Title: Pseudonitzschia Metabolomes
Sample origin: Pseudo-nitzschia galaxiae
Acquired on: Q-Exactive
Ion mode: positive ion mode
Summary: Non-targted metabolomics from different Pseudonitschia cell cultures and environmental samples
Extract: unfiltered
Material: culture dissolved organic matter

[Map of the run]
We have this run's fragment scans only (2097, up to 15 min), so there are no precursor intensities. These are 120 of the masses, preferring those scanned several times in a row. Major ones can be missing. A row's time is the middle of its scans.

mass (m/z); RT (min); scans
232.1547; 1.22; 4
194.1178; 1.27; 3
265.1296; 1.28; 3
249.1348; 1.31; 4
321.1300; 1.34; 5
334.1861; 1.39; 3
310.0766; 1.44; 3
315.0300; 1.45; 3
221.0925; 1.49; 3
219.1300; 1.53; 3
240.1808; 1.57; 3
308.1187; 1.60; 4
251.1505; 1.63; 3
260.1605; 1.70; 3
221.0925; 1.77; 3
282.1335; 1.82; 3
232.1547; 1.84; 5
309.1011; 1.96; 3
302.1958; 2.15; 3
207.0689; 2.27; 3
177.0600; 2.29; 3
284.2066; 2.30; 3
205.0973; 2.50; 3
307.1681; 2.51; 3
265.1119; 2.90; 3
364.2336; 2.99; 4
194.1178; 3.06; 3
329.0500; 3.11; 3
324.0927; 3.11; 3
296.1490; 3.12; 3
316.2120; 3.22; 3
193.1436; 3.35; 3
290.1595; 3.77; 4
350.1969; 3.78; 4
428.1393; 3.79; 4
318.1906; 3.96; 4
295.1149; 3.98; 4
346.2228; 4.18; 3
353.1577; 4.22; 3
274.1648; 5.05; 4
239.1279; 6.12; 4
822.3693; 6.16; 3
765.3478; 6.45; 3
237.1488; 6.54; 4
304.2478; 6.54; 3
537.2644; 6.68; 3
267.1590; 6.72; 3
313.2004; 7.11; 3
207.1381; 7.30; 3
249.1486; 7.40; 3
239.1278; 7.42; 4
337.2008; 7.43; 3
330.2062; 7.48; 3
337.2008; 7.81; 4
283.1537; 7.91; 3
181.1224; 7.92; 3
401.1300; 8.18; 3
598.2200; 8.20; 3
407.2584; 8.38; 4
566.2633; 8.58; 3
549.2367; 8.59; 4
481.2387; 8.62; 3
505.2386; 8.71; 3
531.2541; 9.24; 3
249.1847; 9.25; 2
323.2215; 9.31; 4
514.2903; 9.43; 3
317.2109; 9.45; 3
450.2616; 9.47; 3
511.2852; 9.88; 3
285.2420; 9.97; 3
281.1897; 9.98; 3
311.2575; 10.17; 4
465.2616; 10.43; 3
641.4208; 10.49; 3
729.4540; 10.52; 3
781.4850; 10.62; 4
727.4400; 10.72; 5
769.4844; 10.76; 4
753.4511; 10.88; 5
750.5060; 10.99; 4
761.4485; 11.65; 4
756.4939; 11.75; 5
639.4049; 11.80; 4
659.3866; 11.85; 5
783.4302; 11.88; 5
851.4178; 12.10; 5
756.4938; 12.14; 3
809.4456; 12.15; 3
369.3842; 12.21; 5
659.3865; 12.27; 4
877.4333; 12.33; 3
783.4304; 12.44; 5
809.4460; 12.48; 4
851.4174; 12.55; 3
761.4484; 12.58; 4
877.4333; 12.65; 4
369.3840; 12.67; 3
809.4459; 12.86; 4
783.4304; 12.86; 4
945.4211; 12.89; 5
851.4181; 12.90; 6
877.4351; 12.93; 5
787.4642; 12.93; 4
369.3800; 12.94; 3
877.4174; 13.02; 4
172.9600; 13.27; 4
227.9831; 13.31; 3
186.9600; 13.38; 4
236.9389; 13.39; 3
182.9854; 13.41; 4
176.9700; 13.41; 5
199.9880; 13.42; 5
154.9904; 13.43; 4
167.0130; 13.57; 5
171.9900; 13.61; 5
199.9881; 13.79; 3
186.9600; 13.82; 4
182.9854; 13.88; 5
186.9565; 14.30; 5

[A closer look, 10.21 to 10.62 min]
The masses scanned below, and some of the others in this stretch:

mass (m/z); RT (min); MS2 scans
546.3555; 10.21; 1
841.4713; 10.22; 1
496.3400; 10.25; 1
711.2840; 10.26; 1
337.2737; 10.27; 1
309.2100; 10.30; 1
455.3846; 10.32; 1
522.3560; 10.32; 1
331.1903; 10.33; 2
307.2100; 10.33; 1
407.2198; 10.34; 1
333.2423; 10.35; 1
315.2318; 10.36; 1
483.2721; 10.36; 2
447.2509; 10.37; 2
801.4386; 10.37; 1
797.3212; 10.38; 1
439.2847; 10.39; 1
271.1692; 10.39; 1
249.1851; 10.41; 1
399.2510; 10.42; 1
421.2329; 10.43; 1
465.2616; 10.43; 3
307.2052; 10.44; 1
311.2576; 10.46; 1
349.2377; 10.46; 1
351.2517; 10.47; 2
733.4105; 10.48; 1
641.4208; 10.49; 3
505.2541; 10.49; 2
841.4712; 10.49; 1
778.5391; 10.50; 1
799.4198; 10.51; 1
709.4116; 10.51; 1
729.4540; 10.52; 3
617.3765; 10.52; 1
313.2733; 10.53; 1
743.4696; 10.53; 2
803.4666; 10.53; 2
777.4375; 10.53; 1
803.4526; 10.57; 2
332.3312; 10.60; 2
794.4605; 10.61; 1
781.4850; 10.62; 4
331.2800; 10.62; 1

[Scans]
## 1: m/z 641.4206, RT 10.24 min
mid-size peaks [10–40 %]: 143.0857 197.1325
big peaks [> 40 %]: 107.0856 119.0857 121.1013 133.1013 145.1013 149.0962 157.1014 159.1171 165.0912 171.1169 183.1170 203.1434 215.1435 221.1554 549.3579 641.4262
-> Fragments with one fitting formula: 171.1169 C13H15+, 165.0912 C10H13O2+, 159.1171 C12H15+, 157.1014 C12H13+, 149.0962 C10H13O+, 145.1013 C11H13+, 143.0857 C11H11+, 133.1013 C10H13+, 121.1013 C9H13+, 119.0857 C9H11+, 107.0856 C8H11+. Formula: undetermined. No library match.

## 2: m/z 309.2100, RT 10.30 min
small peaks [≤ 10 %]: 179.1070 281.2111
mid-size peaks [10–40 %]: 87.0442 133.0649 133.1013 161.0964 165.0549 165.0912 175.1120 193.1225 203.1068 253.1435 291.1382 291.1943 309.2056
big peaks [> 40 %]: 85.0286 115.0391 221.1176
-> Fragments with one fitting formula: 133.1013 C10H13+, 87.0442 C4H7O2+, 85.0286 C4H5O2+. Formula: undetermined. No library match.

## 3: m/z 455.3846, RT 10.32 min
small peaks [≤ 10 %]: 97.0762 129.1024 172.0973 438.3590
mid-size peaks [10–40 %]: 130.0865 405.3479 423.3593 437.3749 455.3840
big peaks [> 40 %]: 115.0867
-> Ion C26H51N2O4+, likely [M+H]+ of C26H50N2O4; structure open. (p = 0.96).
Peak assignments:
- 97.0762 = C5H9N2+
- 115.0867 = C5H11N2O+
- 129.1024 = C6H13N2O+
- 130.0865 = C6H12NO2+
- 172.0973 = C8H14NO3+
- 405.3479 = C25H45N2O2+
- 423.3593 = C25H47N2O3+ (CH4O lost)
- 437.3749 = C26H49N2O3+ (H2O lost)
- 438.3590 = C26H48NO4+ (NH3 lost)
- 455.3840 = C26H51N2O4+ (precursor)

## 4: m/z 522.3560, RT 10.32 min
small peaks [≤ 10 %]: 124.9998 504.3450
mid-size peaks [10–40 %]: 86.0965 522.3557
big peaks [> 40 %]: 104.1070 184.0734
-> [M+H]+ of LPC 18:1, C26H52NO7P (rule-based lipid annotation).
Peak assignments:
- 86.0965 = C5H12N+
- 104.1070 = C5H14NO+
- 124.9998 = C2H6O4P+
- 184.0734 = C5H15NO4P+
- 504.3450 = C26H51NO6P+ (H2O lost)
- 522.3557 = C26H53NO7P+ (precursor)

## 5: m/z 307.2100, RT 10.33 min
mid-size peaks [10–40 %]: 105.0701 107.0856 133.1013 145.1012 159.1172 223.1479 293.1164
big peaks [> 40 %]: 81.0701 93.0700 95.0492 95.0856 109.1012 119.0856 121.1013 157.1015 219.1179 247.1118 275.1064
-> Fragments with one fitting formula: 159.1172 C12H15+, 145.1012 C11H13+, 133.1013 C10H13+, 121.1013 C9H13+, 119.0856 C9H11+, 109.1012 C8H13+, 107.0856 C8H11+, 105.0701 C8H9+, 95.0856 C7H11+, 95.0492 C6H7O+, 93.0700 C7H9+, 81.0701 C6H9+. Formula: undetermined. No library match.

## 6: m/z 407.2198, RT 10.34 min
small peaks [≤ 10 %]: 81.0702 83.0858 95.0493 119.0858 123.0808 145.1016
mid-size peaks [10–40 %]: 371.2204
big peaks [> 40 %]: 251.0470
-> Best ion formula, uncertain: C24H32NaO4+. This scan alone may not settle the call. Much of the strong signal is not assigned to this ion.

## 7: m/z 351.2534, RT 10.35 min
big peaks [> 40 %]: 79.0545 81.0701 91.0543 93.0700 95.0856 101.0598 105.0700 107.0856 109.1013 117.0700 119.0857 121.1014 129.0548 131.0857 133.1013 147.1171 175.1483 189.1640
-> Ion C21H35O4+, likely [M+H]+ of C21H34O4; structure open. (p = 0.94).
Peak assignments:
- 79.0545 = C6H7+
- 81.0701 = C6H9+
- 91.0543 = C7H7+
- 93.0700 = C7H9+
- 95.0856 = C7H11+
- 101.0598 = C5H9O2+
- 105.0700 = C8H9+
- 107.0856 = C8H11+
- 109.1013 = C8H13+
- 117.0700 = C9H9+
- 119.0857 = C9H11+
- 121.1014 = C9H13+
- 129.0548 = C6H9O3+
- 131.0857 = C10H11+
- 133.1013 = C10H13+
- 147.1171 = C11H15+
- 175.1483 = C13H19+ (C8H16O4 lost)
- 189.1640 = C14H21+ (C7H14O4 lost)

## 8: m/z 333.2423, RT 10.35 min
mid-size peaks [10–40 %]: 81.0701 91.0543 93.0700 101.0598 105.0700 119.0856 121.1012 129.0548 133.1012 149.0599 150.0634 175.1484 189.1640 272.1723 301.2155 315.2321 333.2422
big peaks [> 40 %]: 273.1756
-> Composition C21H33O3+; not identified further. (p = 1.00).
Peak assignments:
- 81.0701 = C6H9+
- 91.0543 = C7H7+
- 93.0700 = C7H9+
- 101.0598 = C5H9O2+
- 105.0700 = C8H9+
- 119.0856 = C9H11+
- 121.1012 = C9H13+
- 129.0548 = C6H9O3+
- 133.1012 = C10H13+
- 149.0599 = C9H9O2+ (C12H24O lost)
- 175.1484 = C13H19+ (C8H14O3 lost)
- 189.1640 = C14H21+ (C7H12O3 lost)
- 315.2321 = C21H31O2+ (H2O lost)
- 333.2422 = C21H33O3+ (precursor)

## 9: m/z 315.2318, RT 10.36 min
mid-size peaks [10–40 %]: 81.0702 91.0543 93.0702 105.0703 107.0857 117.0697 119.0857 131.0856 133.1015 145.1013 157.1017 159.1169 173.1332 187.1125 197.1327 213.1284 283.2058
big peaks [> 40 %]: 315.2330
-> Composition C21H31O2+; not identified further. (p = 1.00).
Peak assignments:
- 81.0702 = C6H9+
- 91.0543 = C7H7+
- 93.0702 = C7H9+
- 105.0703 = C8H9+
- 107.0857 = C8H11+
- 117.0697 = C9H9+ (C12H22O2 lost)
- 119.0857 = C9H11+ (C12H20O2 lost)
- 131.0856 = C10H11+ (C11H20O2 lost)
- 133.1015 = C10H13+ (C11H18O2 lost)
- 145.1013 = C11H13+ (C10H18O2 lost)
- 157.1017 = C12H13+ (C9H18O2 lost)
- 159.1169 = C12H15+ (C9H16O2 lost)
- 173.1332 = C13H17+ (C8H14O2 lost)
- 187.1125 = C13H15O+ (C8H16O lost)
- 197.1327 = C15H17+ (C6H14O2 lost)
- 213.1284 = C15H17O+ (C6H14O lost)
- 283.2058 = C20H27O+ (CH4O lost)
- 315.2330 = C21H31O2+ (precursor)

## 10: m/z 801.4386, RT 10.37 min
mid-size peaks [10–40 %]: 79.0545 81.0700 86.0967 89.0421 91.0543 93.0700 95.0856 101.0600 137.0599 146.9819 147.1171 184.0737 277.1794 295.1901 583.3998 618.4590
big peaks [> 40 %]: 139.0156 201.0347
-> Fragments with one fitting formula: 147.1171 C11H15+, 137.0599 C8H9O2+, 101.0600 C5H9O2+, 95.0856 C7H11+, 93.0700 C7H9+, 91.0543 C7H7+, 86.0967 C5H12N+, 81.0700 C6H9+, 79.0545 C6H7+. Formula: undetermined. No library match.

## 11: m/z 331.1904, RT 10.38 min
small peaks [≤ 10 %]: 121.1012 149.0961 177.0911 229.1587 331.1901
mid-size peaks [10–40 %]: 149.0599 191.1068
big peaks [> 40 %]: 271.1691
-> Composition C20H27O4+; not identified further. (p = 1.00).
Peak assignments:
- 121.1012 = C9H13+
- 149.0599 = C9H9O2+ (C11H18O2 lost)
- 149.0961 = C10H13O+ (C10H14O3 lost)
- 177.0911 = C11H13O2+ (C9H14O2 lost)
- 191.1068 = C12H15O2+ (C8H12O2 lost)
- 229.1587 = C16H21O+ (C4H6O3 lost)
- 271.1691 = C18H23O2+ (C2H4O2 lost)
- 331.1901 = C20H27O4+ (precursor)

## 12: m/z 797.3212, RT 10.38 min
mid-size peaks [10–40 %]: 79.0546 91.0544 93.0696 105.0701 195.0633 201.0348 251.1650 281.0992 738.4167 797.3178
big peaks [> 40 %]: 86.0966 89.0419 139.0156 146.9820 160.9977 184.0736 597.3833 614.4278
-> Fragments with one fitting formula: 105.0701 C8H9+, 93.0696 C7H9+, 91.0544 C7H7+, 86.0966 C5H12N+, 79.0546 C6H7+. Formula: undetermined. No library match.

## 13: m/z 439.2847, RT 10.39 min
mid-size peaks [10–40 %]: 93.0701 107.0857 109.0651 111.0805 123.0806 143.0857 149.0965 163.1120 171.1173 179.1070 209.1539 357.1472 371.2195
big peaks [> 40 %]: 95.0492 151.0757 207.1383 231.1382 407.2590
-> Best ion formula, uncertain: C28H39O4+. (p = 0.81).
Peak assignments:
- 93.0701 = C7H9+
- 95.0492 = C6H7O+
- 107.0857 = C8H11+
- 109.0651 = C7H9O+
- 111.0805 = C7H11O+
- 123.0806 = C8H11O+
- 143.0857 = C11H11+
- 149.0965 = C10H13O+
- 151.0757 = C9H11O2+
- 163.1120 = C11H15O+
- 171.1173 = C13H15+
- 179.1070 = C11H15O2+
- 207.1383 = C13H19O2+
- 209.1539 = C13H21O2+
- 231.1382 = C15H19O2+
- 407.2590 = C27H35O3+ (CH4O lost)

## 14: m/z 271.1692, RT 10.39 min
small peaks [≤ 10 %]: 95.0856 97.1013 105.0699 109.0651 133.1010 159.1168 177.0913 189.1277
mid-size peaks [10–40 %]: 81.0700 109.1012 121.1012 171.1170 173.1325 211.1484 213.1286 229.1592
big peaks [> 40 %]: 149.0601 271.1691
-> Composition C18H23O2+; not identified further. (p = 0.99).
Peak assignments:
- 81.0700 = C6H9+ (C12H14O2 lost)
- 95.0856 = C7H11+ (C11H12O2 lost)
- 97.1013 = C7H13+ (C11H10O2 lost)
- 105.0699 = C8H9+ (C10H14O2 lost)
- 109.0651 = C7H9O+ (C11H14O lost)
- 109.1012 = C8H13+ (C10H10O2 lost)
- 121.1012 = C9H13+ (C9H10O2 lost)
- 133.1010 = C10H13+ (C8H10O2 lost)
- 149.0601 = C9H9O2+ (C9H14 lost)
- 159.1168 = C12H15+ (C6H8O2 lost)
- 171.1170 = C13H15+ (C5H8O2 lost)
- 173.1325 = C13H17+ (C5H6O2 lost)
- 177.0913 = C11H13O2+ (C7H10 lost)
- 189.1277 = C13H17O+ (C5H6O lost)
- 211.1484 = C16H19+ (C2H4O2 lost)
- 229.1592 = C16H21O+ (C2H2O lost)
- 271.1691 = C18H23O2+ (precursor)

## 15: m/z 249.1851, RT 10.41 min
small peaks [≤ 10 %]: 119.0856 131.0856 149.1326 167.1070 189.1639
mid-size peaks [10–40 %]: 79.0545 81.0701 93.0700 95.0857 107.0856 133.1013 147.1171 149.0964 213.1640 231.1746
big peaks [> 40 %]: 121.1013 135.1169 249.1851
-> Composition C16H25O2+; not identified further. (p = 1.00).
Peak assignments:
- 79.0545 = C6H7+ (C10H18O2 lost)
- 81.0701 = C6H9+ (C10H16O2 lost)
- 93.0700 = C7H9+ (C9H16O2 lost)
- 95.0857 = C7H11+ (C9H14O2 lost)
- 107.0856 = C8H11+ (C8H14O2 lost)
- 119.0856 = C9H11+ (C7H14O2 lost)
- 121.1013 = C9H13+ (C7H12O2 lost)
- 131.0856 = C10H11+ (C6H14O2 lost)
- 133.1013 = C10H13+ (C6H12O2 lost)
- 135.1169 = C10H15+ (C6H10O2 lost)
- 147.1171 = C11H15+ (C5H10O2 lost)
- 149.0964 = C10H13O+ (C6H12O lost)
- 149.1326 = C11H17+ (C5H8O2 lost)
- 167.1070 = C10H15O2+ (C6H10 lost)
- 189.1639 = C14H21+ (C2H4O2 lost)
- 213.1640 = C16H21+ (2 H2O lost)
- 231.1746 = C16H23O+ (H2O lost)
- 249.1851 = C16H25O2+ (precursor)

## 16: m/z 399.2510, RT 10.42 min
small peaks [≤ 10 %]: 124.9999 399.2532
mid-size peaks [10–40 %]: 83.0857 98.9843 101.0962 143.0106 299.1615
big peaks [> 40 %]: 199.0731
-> [M+H]+ of Tri(butoxyethyl)phosphate (C18H39O7P); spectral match. CCCCOCCOP(=O)(OCCOCCCC)OCCOCCCC Regioisomers cannot be ruled out by MS2.
Peak assignments:
- 83.0857 = C6H11+
- 98.9843 = H4O4P+
- 101.0962 = C6H13O+ (piece *CCOCCCC)
- 124.9999 = C2H6O4P+
- 143.0106 = C2H8O5P+
- 199.0731 = C6H16O5P+
- 299.1615 = C12H28O6P+ (piece *OP(=O)(OCCOCCCC)OCCOCCCC)
- 399.2532 = C18H40O7P+ (precursor)

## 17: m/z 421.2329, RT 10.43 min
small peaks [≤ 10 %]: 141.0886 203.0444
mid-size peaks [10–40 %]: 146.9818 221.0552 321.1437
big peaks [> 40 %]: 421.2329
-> Elutes with scan 16, and the two masses fit one molecule, C18H39O7P, as [M+H]+ there and [M+Na]+ here. So this ion is probably C18H39NaO7P+.
Structure candidates for C18H39O7P [M+Na]+, most likely first:
- 0.17 Tri(butoxyethyl)phosphate, CCCCOCCOP(=O)(OCCOCCCC)OCCOCCCC
- 0.83 not listed
Peak assignments:
- 141.0886 = C6H14NaO2+
- 146.9818 = C2H5NaO4P+
- 203.0444 = C6H13NaO4P+
- 221.0552 = C6H15NaO5P+
- 321.1437 = C12H27NaO6P+ (C6H12O lost)
- 421.2329 = C18H39NaO7P+ (precursor)

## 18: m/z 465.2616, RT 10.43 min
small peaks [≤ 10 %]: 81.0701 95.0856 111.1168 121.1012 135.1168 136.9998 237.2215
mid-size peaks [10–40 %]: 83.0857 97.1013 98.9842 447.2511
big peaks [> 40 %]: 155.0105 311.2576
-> Best ion formula, uncertain: C22H42O8P+. (p = 0.81).
Peak assignments:
- 81.0701 = C6H9+
- 83.0857 = C6H11+
- 95.0856 = C7H11+
- 97.1013 = C7H13+
- 98.9842 = H4O4P+
- 111.1168 = C8H15+
- 121.1012 = C9H13+
- 135.1168 = C10H15+
- 136.9998 = C3H6O4P+
- 155.0105 = C3H8O5P+
- 237.2215 = C16H29O+
- 311.2576 = C19H35O3+ (C3H7O5P lost)
- 447.2511 = C22H40O7P+ (H2O lost)

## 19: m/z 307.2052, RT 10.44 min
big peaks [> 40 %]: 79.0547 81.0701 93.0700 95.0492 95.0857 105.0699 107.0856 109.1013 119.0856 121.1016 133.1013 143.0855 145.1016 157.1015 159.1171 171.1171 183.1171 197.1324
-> Best ion formula, uncertain: C22H27O+. (p = 0.81).
Peak assignments:
- 79.0547 = C6H7+
- 81.0701 = C6H9+
- 93.0700 = C7H9+
- 95.0492 = C6H7O+
- 95.0857 = C7H11+
- 105.0699 = C8H9+
- 107.0856 = C8H11+
- 109.1013 = C8H13+ (C14H14O lost)
- 119.0856 = C9H11+ (C13H16O lost)
- 121.1016 = C9H13+ (C13H14O lost)
- 133.1013 = C10H13+ (C12H14O lost)
- 143.0855 = C11H11+ (C11H16O lost)
- 145.1016 = C11H13+ (C11H14O lost)
- 157.1015 = C12H13+ (C10H14O lost)
- 159.1171 = C12H15+ (C10H12O lost)
- 171.1171 = C13H15+ (C9H12O lost)
- 183.1171 = C14H15+ (C8H12O lost)
- 197.1324 = C15H17+ (C7H10O lost)

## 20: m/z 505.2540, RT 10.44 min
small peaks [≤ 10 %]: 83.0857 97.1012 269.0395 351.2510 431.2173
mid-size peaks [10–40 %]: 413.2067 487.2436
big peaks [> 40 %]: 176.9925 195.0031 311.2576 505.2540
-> [M+Na]+ of LPG 16:1, C22H43O9P. (p = 0.99).
Peak assignments:
- 83.0857 = C6H11+
- 97.1012 = C7H13+
- 176.9925 = C3H7NaO5P+
- 195.0031 = C3H9NaO6P+
- 311.2576 = C19H35O3+ (C3H8NaO6P lost)
- 351.2510 = C19H36NaO4+ (C3H7O5P lost)
- 413.2067 = C19H35NaO6P+ (C3H8O3 lost)
- 431.2173 = C19H37NaO7P+ (C3H6O2 lost)
- 487.2436 = C22H41NaO8P+ (H2O lost)
- 505.2540 = C22H43NaO9P+ (precursor)

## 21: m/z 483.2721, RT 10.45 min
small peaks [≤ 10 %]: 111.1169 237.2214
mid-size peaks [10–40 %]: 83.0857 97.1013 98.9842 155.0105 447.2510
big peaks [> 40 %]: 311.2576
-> Ion C22H44O9P+, likely [M+H]+ of C22H43O9P; structure open. (p = 0.99). Likely class: Glycerophospholipids.
Peak assignments:
- 83.0857 = C6H11+
- 97.1013 = C7H13+
- 98.9842 = H4O4P+
- 111.1169 = C8H15+
- 155.0105 = C3H8O5P+
- 237.2214 = C16H29O+
- 311.2576 = C19H35O3+ (C3H9O6P lost)
- 447.2510 = C22H40O7P+ (2 H2O lost)

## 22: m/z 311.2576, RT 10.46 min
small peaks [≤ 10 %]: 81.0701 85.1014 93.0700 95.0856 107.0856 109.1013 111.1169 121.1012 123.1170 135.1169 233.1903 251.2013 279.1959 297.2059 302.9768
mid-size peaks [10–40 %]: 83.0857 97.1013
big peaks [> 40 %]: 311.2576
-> Composition C19H35O3+; not identified further. (p = 1.00).
Peak assignments:
- 81.0701 = C6H9+
- 83.0857 = C6H11+
- 85.1014 = C6H13+
- 93.0700 = C7H9+
- 95.0856 = C7H11+
- 97.1013 = C7H13+
- 107.0856 = C8H11+
- 109.1013 = C8H13+
- 111.1169 = C8H15+
- 121.1012 = C9H13+ (C10H22O3 lost)
- 123.1170 = C9H15+ (C10H20O3 lost)
- 135.1169 = C10H15+ (C9H20O3 lost)
- 233.1903 = C16H25O+
- 251.2013 = C16H27O2+ (C3H8O lost)
- 311.2576 = C19H35O3+ (precursor)

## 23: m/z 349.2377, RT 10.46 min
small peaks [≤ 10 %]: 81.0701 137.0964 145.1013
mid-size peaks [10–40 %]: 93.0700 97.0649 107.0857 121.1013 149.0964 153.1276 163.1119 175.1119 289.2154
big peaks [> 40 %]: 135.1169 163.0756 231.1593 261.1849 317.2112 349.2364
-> Ion C21H33O4+, likely [M+H]+ of C21H32O4; structure open. (p = 0.89).
Peak assignments:
- 81.0701 = C6H9+
- 93.0700 = C7H9+
- 97.0649 = C6H9O+
- 107.0857 = C8H11+
- 121.1013 = C9H13+
- 135.1169 = C10H15+
- 137.0964 = C9H13O+
- 145.1013 = C11H13+
- 149.0964 = C10H13O+
- 153.1276 = C10H17O+ (C11H16O3 lost)
- 163.0756 = C10H11O2+ (C11H22O2 lost)
- 163.1119 = C11H15O+ (C10H18O3 lost)
- 175.1119 = C12H15O+ (C9H18O3 lost)
- 231.1593 = C12H23O4+ (C9H10 lost)
- 261.1849 = C17H25O2+ (C4H8O2 lost)
- 317.2112 = C20H29O3+ (CH4O lost)
- 349.2364 = C21H33O4+ (precursor)

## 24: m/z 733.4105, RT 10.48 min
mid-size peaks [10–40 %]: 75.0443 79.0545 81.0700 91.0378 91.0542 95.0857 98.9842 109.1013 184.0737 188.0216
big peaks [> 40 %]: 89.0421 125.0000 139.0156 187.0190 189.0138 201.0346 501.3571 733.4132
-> Fragments with one fitting formula: 109.1013 C8H13+, 95.0857 C7H11+, 91.0542 C7H7+, 81.0700 C6H9+, 79.0545 C6H7+, 75.0443 C3H7O2+. Formula: undetermined. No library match.

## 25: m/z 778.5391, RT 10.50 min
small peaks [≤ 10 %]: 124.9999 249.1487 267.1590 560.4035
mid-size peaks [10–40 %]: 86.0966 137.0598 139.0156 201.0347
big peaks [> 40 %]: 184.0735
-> Level 3: PC 36:6 | C44H76NO8P | [M+H]+.
Peak assignments:
- 86.0966 = C5H12N+
- 124.9999 = C2H6O4P+
- 137.0598 = C8H9O2+
- 139.0156 = C3H8O4P+
- 184.0735 = C5H15NO4P+
- 249.1487 = C15H21O3+
- 267.1590 = C15H23O4+

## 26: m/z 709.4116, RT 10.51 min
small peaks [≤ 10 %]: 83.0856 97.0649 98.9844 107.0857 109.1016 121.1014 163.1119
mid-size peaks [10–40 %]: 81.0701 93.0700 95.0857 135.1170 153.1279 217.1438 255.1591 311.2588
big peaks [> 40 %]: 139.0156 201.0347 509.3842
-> Fragments with one fitting formula: 163.1119 C11H15O+, 153.1279 C10H17O+, 135.1170 C10H15+, 121.1014 C9H13+, 109.1016 C8H13+, 107.0857 C8H11+, 97.0649 C6H9O+, 95.0857 C7H11+, 93.0700 C7H9+, 83.0856 C6H11+, 81.0701 C6H9+. Formula: undetermined. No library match.

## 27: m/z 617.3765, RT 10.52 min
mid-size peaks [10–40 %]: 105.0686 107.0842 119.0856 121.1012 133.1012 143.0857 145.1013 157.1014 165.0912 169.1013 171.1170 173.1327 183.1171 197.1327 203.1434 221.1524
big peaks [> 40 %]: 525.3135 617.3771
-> Fragments with one fitting formula: 173.1327 C13H17+, 171.1170 C13H15+, 169.1013 C13H13+, 165.0912 C10H13O2+, 157.1014 C12H13+, 145.1013 C11H13+, 143.0857 C11H11+, 133.1012 C10H13+, 121.1012 C9H13+, 119.0856 C9H11+. Formula: undetermined. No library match.

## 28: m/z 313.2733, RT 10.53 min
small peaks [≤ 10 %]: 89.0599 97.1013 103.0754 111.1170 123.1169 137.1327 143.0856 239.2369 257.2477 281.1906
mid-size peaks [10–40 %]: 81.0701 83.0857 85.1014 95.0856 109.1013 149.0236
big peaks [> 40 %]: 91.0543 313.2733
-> Composition C19H37O3+; not identified further. May be an in-source fragment. (p = 1.00).
Peak assignments:
- 81.0701 = C6H9+
- 83.0857 = C6H11+
- 85.1014 = C6H13+
- 91.0543 = C7H7+
- 95.0856 = C7H11+
- 97.1013 = C7H13+
- 103.0754 = C5H11O2+
- 109.1013 = C8H13+
- 111.1170 = C8H15+
- 123.1169 = C9H15+ (C10H22O3 lost)
- 137.1327 = C10H17+ (C9H20O3 lost)
- 239.2369 = C16H31O+ (C3H6O2 lost)
- 257.2477 = C16H33O2+ (C3H4O lost)
- 313.2733 = C19H37O3+ (precursor)

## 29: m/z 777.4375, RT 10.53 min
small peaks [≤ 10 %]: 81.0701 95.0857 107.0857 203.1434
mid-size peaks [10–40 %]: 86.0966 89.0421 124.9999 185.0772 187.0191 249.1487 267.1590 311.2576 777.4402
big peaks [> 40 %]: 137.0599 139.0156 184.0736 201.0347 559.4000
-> Fragments with one fitting formula: 137.0599 C8H9O2+, 107.0857 C8H11+, 95.0857 C7H11+, 86.0966 C5H12N+, 81.0701 C6H9+. Formula: undetermined. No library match.

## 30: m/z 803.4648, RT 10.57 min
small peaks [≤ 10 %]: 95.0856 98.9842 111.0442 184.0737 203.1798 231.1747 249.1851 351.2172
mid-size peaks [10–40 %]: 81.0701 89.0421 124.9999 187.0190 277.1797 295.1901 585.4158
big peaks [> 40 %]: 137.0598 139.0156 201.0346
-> Fragments with one fitting formula: 137.0598 C8H9O2+, 111.0442 C6H7O2+, 95.0856 C7H11+, 81.0701 C6H9+. Formula: undetermined. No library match.

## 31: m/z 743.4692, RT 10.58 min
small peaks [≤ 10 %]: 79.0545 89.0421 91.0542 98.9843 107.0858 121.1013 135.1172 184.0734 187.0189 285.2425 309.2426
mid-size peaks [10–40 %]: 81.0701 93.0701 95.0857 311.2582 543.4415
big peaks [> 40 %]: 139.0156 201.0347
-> Fragments with one fitting formula: 135.1172 C10H15+, 121.1013 C9H13+, 107.0858 C8H11+, 95.0857 C7H11+, 93.0701 C7H9+, 91.0542 C7H7+, 81.0701 C6H9+, 79.0545 C6H7+. Formula: undetermined. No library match.

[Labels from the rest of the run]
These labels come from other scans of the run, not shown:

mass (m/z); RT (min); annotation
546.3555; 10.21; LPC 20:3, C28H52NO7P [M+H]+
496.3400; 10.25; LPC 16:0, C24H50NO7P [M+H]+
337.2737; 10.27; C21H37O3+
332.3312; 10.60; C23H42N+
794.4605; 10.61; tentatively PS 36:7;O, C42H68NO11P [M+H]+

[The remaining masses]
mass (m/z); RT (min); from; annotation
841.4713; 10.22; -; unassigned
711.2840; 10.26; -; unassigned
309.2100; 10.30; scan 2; unassigned
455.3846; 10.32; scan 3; probably C26H50N2O4 [M+H]+
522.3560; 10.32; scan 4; LPC 18:1, C26H52NO7P [M+H]+
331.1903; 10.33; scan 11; C20H27O4+
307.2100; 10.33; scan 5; unassigned
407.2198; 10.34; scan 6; tentatively C24H32NaO4+ (the spectrum may be mixed)
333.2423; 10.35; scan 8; C21H33O3+
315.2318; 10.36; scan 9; C21H31O2+
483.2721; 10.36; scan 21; probably C22H43O9P [M+H]+
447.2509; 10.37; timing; probably [M+H-2H2O]+ of the molecule that gives 483.2721 (C22H43O9P)
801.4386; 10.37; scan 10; unassigned
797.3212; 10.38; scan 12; unassigned
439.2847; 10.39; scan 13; tentatively C28H39O4+
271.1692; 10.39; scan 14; C18H23O2+
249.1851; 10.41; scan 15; C16H25O2+
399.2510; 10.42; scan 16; putatively Tri(butoxyethyl)phosphate, C18H39O7P [M+H]+, usually a lab contaminant
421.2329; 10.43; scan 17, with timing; probably [M+Na]+ of the molecule that gives 399.2510 (putatively Tri(butoxyethyl)phosphate), usually a lab contaminant
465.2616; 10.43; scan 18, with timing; probably [M+H-H2O]+ of the molecule that gives 483.2721 (C22H43O9P)
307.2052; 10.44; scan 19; tentatively C22H27O+
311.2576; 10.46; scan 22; C19H35O3+
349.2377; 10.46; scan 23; probably C21H32O4 [M+H]+
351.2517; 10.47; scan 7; probably C21H34O4 [M+H]+
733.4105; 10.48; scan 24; unassigned
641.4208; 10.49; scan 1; unassigned
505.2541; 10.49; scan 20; LPG 16:1, C22H43O9P [M+Na]+
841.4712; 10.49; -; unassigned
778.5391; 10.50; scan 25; PC 36:6, C44H76NO8P [M+H]+
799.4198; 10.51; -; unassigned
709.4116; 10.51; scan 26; unassigned
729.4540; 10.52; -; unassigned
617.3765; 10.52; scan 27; unassigned
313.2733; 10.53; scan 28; C19H37O3+
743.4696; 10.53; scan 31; unassigned
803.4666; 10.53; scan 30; unassigned
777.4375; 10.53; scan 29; unassigned
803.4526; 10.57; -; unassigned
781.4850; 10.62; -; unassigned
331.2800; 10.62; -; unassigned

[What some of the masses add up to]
- At 10.36 min, 3 masses probably come from one molecule, C22H43O9P: 483.2721 [M+H]+, 465.2616 [M+H-H2O]+ and 447.2509 [M+H-2H2O]+.
- At 10.42 min, 2 masses probably come from one molecule, putatively Tri(butoxyethyl)phosphate (C18H39O7P), usually a lab contaminant: 399.2510 [M+H]+ and 421.2329 [M+Na]+.